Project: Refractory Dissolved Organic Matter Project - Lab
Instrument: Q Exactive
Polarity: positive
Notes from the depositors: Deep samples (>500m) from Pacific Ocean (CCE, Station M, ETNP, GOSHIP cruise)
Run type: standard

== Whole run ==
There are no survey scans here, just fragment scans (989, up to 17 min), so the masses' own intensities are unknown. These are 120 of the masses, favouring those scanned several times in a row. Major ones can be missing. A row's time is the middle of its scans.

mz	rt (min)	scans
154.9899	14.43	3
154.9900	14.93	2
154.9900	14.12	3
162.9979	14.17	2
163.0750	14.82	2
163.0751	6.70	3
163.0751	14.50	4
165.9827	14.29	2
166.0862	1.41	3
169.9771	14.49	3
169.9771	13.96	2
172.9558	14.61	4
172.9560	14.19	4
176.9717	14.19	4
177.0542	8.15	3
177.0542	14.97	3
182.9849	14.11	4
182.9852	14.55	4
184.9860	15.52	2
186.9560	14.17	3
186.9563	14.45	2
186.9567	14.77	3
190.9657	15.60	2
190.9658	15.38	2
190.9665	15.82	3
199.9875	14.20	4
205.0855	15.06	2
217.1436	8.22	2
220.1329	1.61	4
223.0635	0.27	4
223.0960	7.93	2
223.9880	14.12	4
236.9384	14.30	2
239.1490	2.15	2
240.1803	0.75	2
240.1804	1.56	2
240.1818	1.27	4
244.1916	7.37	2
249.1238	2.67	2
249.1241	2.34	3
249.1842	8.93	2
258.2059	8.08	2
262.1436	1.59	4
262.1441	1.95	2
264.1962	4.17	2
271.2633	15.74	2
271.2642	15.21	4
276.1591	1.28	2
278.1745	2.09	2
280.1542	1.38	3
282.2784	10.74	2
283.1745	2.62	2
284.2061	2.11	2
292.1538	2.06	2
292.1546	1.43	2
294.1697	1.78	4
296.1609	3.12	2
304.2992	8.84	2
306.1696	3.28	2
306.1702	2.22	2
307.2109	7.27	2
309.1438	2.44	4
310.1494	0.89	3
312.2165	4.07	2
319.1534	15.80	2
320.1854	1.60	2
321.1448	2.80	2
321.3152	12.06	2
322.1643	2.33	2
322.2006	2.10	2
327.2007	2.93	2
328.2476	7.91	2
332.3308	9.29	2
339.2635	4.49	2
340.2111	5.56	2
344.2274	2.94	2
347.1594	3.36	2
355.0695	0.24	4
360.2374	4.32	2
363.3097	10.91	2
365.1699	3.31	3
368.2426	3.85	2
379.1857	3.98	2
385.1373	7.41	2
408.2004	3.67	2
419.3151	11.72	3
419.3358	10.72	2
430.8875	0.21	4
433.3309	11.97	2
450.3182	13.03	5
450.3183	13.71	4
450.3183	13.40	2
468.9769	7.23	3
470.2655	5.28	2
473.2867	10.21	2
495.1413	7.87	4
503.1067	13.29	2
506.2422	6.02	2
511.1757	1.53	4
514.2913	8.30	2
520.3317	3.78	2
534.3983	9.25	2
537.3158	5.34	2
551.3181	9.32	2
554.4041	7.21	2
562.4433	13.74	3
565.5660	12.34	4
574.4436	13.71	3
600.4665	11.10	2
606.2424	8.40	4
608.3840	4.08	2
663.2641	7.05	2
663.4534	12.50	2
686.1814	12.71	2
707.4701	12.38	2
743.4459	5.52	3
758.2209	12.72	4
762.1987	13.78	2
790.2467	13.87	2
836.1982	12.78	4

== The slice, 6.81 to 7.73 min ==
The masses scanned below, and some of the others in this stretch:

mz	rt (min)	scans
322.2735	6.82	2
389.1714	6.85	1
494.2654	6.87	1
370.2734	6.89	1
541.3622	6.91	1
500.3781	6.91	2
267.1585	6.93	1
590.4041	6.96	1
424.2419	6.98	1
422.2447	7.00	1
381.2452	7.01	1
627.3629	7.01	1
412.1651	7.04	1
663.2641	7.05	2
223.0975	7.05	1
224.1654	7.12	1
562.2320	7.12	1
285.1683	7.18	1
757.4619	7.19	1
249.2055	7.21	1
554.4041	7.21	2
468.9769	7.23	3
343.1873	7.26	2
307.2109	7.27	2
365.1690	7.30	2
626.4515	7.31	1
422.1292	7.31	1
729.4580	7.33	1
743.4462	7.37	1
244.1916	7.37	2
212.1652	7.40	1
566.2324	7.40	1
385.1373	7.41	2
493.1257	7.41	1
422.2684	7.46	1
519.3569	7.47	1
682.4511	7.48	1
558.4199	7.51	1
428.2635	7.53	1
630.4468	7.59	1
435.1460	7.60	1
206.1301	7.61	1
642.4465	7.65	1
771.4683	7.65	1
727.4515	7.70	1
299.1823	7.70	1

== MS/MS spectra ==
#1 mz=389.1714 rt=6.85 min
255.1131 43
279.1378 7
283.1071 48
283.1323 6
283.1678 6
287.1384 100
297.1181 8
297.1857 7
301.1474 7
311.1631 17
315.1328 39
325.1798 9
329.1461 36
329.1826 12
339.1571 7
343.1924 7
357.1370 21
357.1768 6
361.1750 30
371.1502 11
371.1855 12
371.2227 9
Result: C20H25N2O6+; most likely C20H24N2O6 as [M+H]+. No structure assigned. Estimated probability 0.84.
Assigned peaks:
- 279.1378 = C19H19O2+
- 283.1071 = C16H15N2O3+
- 283.1323 = C18H19O3+
- 283.1678 = C19H23O2+
- 287.1384 = C16H19N2O3+
- 315.1328 = C17H19N2O4+ loss of C3H6O2
- 361.1750 = C19H25N2O5+ loss of CO

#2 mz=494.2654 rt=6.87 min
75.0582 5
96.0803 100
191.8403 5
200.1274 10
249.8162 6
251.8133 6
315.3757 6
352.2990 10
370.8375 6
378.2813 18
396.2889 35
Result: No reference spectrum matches. No confident formula. Losses from the precursor: H3PO4 to 396.2889. Small ions: 96.0803 C6H10N+.

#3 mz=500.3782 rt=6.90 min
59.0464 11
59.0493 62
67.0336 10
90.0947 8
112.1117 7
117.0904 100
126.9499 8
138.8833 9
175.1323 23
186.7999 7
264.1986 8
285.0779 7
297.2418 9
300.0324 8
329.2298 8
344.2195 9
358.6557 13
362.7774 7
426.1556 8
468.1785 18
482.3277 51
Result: Tentatively PPG (8), CC(O)COC(C)COC(C)COC(C)COC(C)COC(C)COC(C)COC(C)CO (C24H50O9, [M+NH4]+). Estimated probability 0.56. Class: Organooxygen compounds.
Structure candidates for C24H50O9 [M+NH4]+, most likely first:
- PPG (8), CC(O)COC(C)COC(C)COC(C)COC(C)COC(C)COC(C)COC(C)CO 56%
- OCCCOCCCOCCCOCCCOCCCOCCCOCCCOCCCO 4%
- none of these 40%
Assigned peaks:
- 59.0493 = C3H7O+
- 117.0904 = C6H13O2+
- 175.1323 = C9H19O3+

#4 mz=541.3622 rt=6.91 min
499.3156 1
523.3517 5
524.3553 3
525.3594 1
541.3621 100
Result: C32H49N2O5+; most likely C32H48N2O5 as [M+H]+. No structure assigned. Estimated probability 0.70.
Assigned peaks:
- 499.3156 = C29H43N2O5+ loss of C3H6
- 523.3517 = C32H47N2O4+ loss of H2O
- 541.3621 = C32H49N2O5+ precursor

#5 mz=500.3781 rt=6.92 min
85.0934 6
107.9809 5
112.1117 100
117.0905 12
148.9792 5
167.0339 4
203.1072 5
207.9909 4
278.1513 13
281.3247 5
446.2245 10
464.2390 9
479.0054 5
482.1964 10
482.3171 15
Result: Best ion formula, uncertain: C24H54NO9+. Estimated probability 0.77. Class: Organooxygen compounds. This scan alone may not settle the call.
Assigned peaks:
- 117.0905 = C6H13O2+
- 167.0339 = C8H7O4+

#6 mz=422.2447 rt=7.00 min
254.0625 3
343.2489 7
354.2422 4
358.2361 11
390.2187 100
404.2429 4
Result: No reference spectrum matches. Tentative formulas, best first: C23H37NO4P+ 0.18. Losses from the precursor: CH4O to 390.2187.

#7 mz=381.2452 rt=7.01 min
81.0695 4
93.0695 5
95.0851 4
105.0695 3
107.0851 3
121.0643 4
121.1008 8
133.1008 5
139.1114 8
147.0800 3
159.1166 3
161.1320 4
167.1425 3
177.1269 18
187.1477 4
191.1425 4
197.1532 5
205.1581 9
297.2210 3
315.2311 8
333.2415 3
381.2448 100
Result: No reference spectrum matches. Tentative formulas, best first: C22H37O3S+ 0.75. Assuming C22H37O3S+: peaks explained: 333.2415 C21H33O3+, 315.2311 C21H31O2+, 297.2210 C21H29O+, 205.1581 C14H21O+, 197.1532 C12H21O2+, 191.1425 C13H19O+, 187.1477 C14H19+, 177.1269 C12H17O+, 167.1425 C11H19O+, 161.1320 C12H17+, 159.1166 C12H15+, 147.0800 C10H11O+, 139.1114 C9H15O+, 133.1008 C10H13+, 121.1008 C9H13+, 121.0643 C8H9O+, 107.0851 C8H11+, 105.0695 C8H9+, 95.0851 C7H11+, 93.0695 C7H9+, 81.0695 C6H9+. Losses from the precursor: CH4S to 333.2415.

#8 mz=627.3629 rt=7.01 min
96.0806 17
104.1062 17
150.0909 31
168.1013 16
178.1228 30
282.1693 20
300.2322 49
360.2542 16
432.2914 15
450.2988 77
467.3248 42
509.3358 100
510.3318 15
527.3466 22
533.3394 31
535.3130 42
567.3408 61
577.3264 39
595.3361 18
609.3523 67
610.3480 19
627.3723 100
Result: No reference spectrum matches. No confident formula. Losses from the precursor: H2O to 609.3523, CH4O to 595.3361, C2H4O2 to 567.3408. Small ions: 150.0909 C9H12NO+, 104.1062 C5H14NO+, 96.0806 C6H10N+. Possible markers: 104.1062 (choline).

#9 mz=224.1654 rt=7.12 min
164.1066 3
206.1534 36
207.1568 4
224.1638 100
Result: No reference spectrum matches. No confident formula. Losses from the precursor: H2O to 206.1534. Small ions: 164.1066 C10H14NO+.

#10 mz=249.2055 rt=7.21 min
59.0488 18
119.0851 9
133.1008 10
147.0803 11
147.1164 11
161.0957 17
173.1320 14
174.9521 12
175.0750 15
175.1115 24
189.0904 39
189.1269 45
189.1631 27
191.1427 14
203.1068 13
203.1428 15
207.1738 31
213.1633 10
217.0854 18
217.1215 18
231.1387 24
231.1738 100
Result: Best ion formula, uncertain: C13H29O4+. The call may need more than this one scan.

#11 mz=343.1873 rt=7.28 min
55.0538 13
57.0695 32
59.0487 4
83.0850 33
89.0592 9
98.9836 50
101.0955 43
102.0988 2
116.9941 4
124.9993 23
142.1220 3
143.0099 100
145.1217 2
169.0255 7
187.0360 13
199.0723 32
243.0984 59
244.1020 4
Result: Tentatively bis(2-butoxyethyl) 2-hydroxyethyl phosphate, CCCCOCCOP(=O)(OCCO)OCCOCCCC (C14H31O7P, [M+H]+). Estimated probability 0.62. Class: Organic phosphoric acids and derivatives.
Structure candidates for C14H31O7P [M+H]+, most likely first:
- bis(2-butoxyethyl) 2-hydroxyethyl phosphate, CCCCOCCOP(=O)(OCCO)OCCOCCCC 62%
- CCCCOCCOCCOP(=O)(O)OCCOCCCC (in silico) 5%
- none of these 33%
Assigned peaks:
- 55.0538 = C4H7+
- 57.0695 = C4H9+
- 83.0850 = C6H11+
- 89.0592 = C4H9O2+
- 98.9836 = H4O4P+
- 101.0955 = C6H13O+
- 124.9993 = C2H6O4P+
- 143.0099 = C2H8O5P+
- 169.0255 = C4H10O5P+
- 187.0360 = C4H12O6P+
- 199.0723 = C6H16O5P+
- 243.0984 = C8H20O6P+

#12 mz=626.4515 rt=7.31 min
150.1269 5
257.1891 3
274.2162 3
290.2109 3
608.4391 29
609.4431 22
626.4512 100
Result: Best ion formula, uncertain: C37H60N3O5+. Estimated probability 0.69.
Assigned peaks:
- 150.1269 = C10H16N+
- 257.1891 = C18H25O+
- 274.2162 = C18H28NO+
- 290.2109 = C18H28NO2+
- 608.4391 = C37H58N3O4+ loss of H2O
- 626.4512 = C37H60N3O5+ precursor

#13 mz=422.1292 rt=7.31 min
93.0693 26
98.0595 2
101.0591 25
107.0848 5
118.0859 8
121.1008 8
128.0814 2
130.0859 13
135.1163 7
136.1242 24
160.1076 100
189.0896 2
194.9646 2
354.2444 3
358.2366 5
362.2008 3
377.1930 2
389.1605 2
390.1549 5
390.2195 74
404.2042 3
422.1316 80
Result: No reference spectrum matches. No confident formula. Small ions: 160.1076 C6H14N3O2+, 135.1163 C10H15+, 130.0859 C6H12NO2+, 121.1008 C9H13+, 118.0859 C5H12NO2+, 107.0848 C8H11+, 101.0591 C5H9O2+, 93.0693 C7H9+.

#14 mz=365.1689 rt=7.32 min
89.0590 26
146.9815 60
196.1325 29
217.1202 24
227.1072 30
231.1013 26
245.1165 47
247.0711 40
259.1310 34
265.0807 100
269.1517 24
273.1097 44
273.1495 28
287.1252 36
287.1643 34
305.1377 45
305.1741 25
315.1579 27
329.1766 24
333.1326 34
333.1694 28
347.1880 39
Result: Appears at about the same time as scan 11, and together they fit one molecule, C14H31O7P, as [M+H]+ there and [M+Na]+ here. The ion is then C14H31NaO7P+.

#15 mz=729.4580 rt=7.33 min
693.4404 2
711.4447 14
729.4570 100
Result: Best ion formula, uncertain: C42H65O10+. This scan alone may not settle the call. Estimated probability 0.72.
Assigned peaks:
- 711.4447 = C42H63O9+ loss of H2O
- 729.4570 = C42H65O10+ precursor

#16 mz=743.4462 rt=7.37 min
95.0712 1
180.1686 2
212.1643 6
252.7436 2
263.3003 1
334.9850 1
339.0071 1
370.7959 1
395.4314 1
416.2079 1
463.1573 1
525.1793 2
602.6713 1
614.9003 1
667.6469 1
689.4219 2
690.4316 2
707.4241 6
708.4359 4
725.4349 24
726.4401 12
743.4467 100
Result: Best ion formula, uncertain: C41H63N2O10+. Estimated probability 0.60.
Assigned peaks:
- 212.1643 = C12H22NO2+
- 339.0071 = C12H7N2O10+
- 463.1573 = C23H27O10+
- 689.4219 = C39H61O10+ loss of C2H2N2
- 707.4241 = C41H59N2O8+ loss of 2 H2O
- 725.4349 = C41H61N2O9+ loss of H2O
- 726.4401 = C41H62N2O9+•
- 743.4467 = C41H63N2O10+ precursor

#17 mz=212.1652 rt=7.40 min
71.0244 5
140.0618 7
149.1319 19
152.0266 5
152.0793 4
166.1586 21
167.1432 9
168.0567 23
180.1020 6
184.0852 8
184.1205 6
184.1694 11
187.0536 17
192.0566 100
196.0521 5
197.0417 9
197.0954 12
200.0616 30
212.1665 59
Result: Best ion formula, uncertain: C12H22NO2+.

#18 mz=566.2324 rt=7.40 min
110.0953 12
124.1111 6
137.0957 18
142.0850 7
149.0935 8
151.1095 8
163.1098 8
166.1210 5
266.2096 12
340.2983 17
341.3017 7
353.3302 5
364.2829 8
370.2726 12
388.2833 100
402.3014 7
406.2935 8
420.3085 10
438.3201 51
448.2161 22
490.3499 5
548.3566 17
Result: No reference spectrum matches. No confident formula. Small ions: 137.0957 C9H13O+, 124.1111 C8H14N+.

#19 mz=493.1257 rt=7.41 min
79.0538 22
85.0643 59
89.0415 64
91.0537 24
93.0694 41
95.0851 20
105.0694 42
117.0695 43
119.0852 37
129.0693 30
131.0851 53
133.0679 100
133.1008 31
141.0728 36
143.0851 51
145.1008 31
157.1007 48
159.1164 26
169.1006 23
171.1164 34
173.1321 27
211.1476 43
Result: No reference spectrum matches. No confident formula. Small ions: 173.1321 C13H17+, 171.1164 C13H15+, 169.1006 C13H13+, 159.1164 C12H15+, 157.1007 C12H13+, 145.1008 C11H13+, 143.0851 C11H11+, 133.1008 C10H13+, 131.0851 C10H11+, 129.0693 C10H9+, 119.0852 C9H11+, 117.0695 C9H9+, 105.0694 C8H9+, 95.0851 C7H11+, 93.0694 C7H9+, 91.0537 C7H7+, 85.0643 C5H9O+, 79.0538 C6H7+. Possible markers: 91.0537 (benzyl or tropylium).

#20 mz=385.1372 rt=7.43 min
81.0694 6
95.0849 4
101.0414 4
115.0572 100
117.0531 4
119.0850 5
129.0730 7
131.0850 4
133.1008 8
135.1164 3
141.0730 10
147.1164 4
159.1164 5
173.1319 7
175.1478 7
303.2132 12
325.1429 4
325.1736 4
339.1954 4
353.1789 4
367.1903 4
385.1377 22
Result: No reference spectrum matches. No confident formula. Small ions: 173.1319 C13H17+, 133.1008 C10H13+, 81.0694 C6H9+.

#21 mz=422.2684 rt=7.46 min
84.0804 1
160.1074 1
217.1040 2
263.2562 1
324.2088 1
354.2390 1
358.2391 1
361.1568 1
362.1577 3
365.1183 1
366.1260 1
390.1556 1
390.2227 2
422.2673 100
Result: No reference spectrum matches. No confident formula. Small ions: 160.1074 C6H14N3O2+, 84.0804 C5H10N+. Possible markers: 84.0804 (lysine or pipecolate immonium).

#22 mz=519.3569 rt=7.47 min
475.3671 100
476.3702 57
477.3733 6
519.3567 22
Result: Best ion formula, uncertain: C33H47N2O3+. This scan alone may not settle the call. Estimated probability 0.87.
Assigned peaks:
- 475.3671 = C32H47N2O+ loss of CO2
- 519.3567 = C33H47N2O3+ precursor

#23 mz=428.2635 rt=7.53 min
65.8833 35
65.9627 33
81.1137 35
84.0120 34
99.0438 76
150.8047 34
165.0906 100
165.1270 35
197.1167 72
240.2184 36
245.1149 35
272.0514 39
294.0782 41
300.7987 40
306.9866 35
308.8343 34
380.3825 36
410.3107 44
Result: Ion formula C22H38NO7+; adduct and structure open. This scan alone may not settle the call.

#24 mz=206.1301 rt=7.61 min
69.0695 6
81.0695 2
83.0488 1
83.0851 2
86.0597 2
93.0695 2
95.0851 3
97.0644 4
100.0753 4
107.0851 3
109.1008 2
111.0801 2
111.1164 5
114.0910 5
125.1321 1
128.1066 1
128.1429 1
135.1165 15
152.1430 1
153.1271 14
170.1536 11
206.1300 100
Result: Best ion formula, uncertain: C10H21ClNO+. Estimated probability 0.80.
Assigned peaks:
- 69.0695 = C5H9+
- 81.0695 = C6H9+
- 83.0851 = C6H11+
- 86.0597 = C4H8NO+
- 93.0695 = C7H9+
- 95.0851 = C7H11+
- 97.0644 = C6H9O+
- 100.0753 = C5H10NO+
- 107.0851 = C8H11+
- 109.1008 = C8H13+
- 111.0801 = C7H11O+
- 111.1164 = C8H15+ loss of C2H6ClNO
- 114.0910 = C6H12NO+ loss of C4H9Cl
- 128.1066 = C7H14NO+ loss of C3H7Cl
- 128.1429 = C8H18N+ loss of C2H3ClO
- 170.1536 = C10H20NO+ loss of HCl
- 206.1300 = C10H21ClNO+ precursor

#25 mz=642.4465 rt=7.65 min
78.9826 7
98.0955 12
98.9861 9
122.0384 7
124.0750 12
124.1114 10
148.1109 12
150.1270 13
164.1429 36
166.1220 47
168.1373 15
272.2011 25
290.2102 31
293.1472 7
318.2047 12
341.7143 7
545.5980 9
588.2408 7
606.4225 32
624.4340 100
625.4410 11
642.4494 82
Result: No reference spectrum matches. No confident formula. Losses from the precursor: H2O to 624.4340. Small ions: 168.1373 C10H18NO+, 166.1220 C10H16NO+, 164.1429 C11H18N+, 150.1270 C10H16N+, 148.1109 C10H14N+, 124.1114 C8H14N+, 124.0750 C7H10NO+, 98.0955 C6H12N+.

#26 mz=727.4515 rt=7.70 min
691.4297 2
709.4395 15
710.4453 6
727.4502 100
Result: C41H63N2O9+; most likely C41H62N2O9 as [M+H]+. No structure assigned. Estimated probability 0.76.
Assigned peaks:
- 691.4297 = C41H59N2O7+ loss of 2 H2O
- 709.4395 = C41H61N2O8+ loss of H2O
- 727.4502 = C41H63N2O9+ precursor

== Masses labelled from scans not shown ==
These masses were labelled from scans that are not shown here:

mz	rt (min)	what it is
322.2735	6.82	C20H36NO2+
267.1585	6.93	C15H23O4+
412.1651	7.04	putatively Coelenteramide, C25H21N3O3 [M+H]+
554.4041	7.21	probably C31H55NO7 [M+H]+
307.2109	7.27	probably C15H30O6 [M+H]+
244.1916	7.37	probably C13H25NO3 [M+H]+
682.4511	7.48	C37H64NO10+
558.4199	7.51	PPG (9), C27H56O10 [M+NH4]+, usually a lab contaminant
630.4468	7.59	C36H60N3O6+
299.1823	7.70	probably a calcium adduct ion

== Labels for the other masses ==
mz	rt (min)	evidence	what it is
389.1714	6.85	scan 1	probably C20H24N2O6 [M+H]+
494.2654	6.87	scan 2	not assigned
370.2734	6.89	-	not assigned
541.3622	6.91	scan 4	probably C32H48N2O5 [M+H]+
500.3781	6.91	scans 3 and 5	tentatively PPG (8), C24H50O9 [M+NH4]+, usually a lab contaminant
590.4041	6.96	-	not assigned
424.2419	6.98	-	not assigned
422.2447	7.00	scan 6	not assigned
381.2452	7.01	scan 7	not assigned
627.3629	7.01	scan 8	not assigned
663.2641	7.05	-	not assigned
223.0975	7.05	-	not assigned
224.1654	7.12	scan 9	not assigned
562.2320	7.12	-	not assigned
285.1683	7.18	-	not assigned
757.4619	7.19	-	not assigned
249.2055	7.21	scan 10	tentatively C13H29O4+
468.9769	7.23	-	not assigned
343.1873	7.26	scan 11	tentatively bis(2-butoxyethyl) 2-hydroxyethyl phosphate, C14H31O7P [M+H]+, usually a lab contaminant
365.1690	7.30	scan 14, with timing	probably [M+Na]+ of the molecule that gives 343.1873 (tentatively bis(2-butoxyethyl) 2-hydroxyethyl phosphate), usually a lab contaminant
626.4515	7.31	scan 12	tentatively C37H60N3O5+
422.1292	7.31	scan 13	not assigned
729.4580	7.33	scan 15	tentatively C42H65O10+
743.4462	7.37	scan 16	tentatively C41H63N2O10+
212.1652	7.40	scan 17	tentatively C12H22NO2+
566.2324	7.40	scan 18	not assigned
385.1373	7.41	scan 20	not assigned
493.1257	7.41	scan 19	not assigned
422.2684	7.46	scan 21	not assigned
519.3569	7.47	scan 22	tentatively C33H47N2O3+
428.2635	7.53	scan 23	probably C22H38NO7+
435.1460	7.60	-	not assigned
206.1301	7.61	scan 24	tentatively C10H21ClNO+
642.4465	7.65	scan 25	not assigned
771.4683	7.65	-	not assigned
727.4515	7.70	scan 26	probably C41H62N2O9 [M+H]+

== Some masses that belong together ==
- At 7.26 min, 2 masses probably come from one molecule, tentatively bis(2-butoxyethyl) 2-hydroxyethyl phosphate (C14H31O7P), usually a lab contaminant: 343.1873 [M+H]+ and 365.1690 [M+Na]+.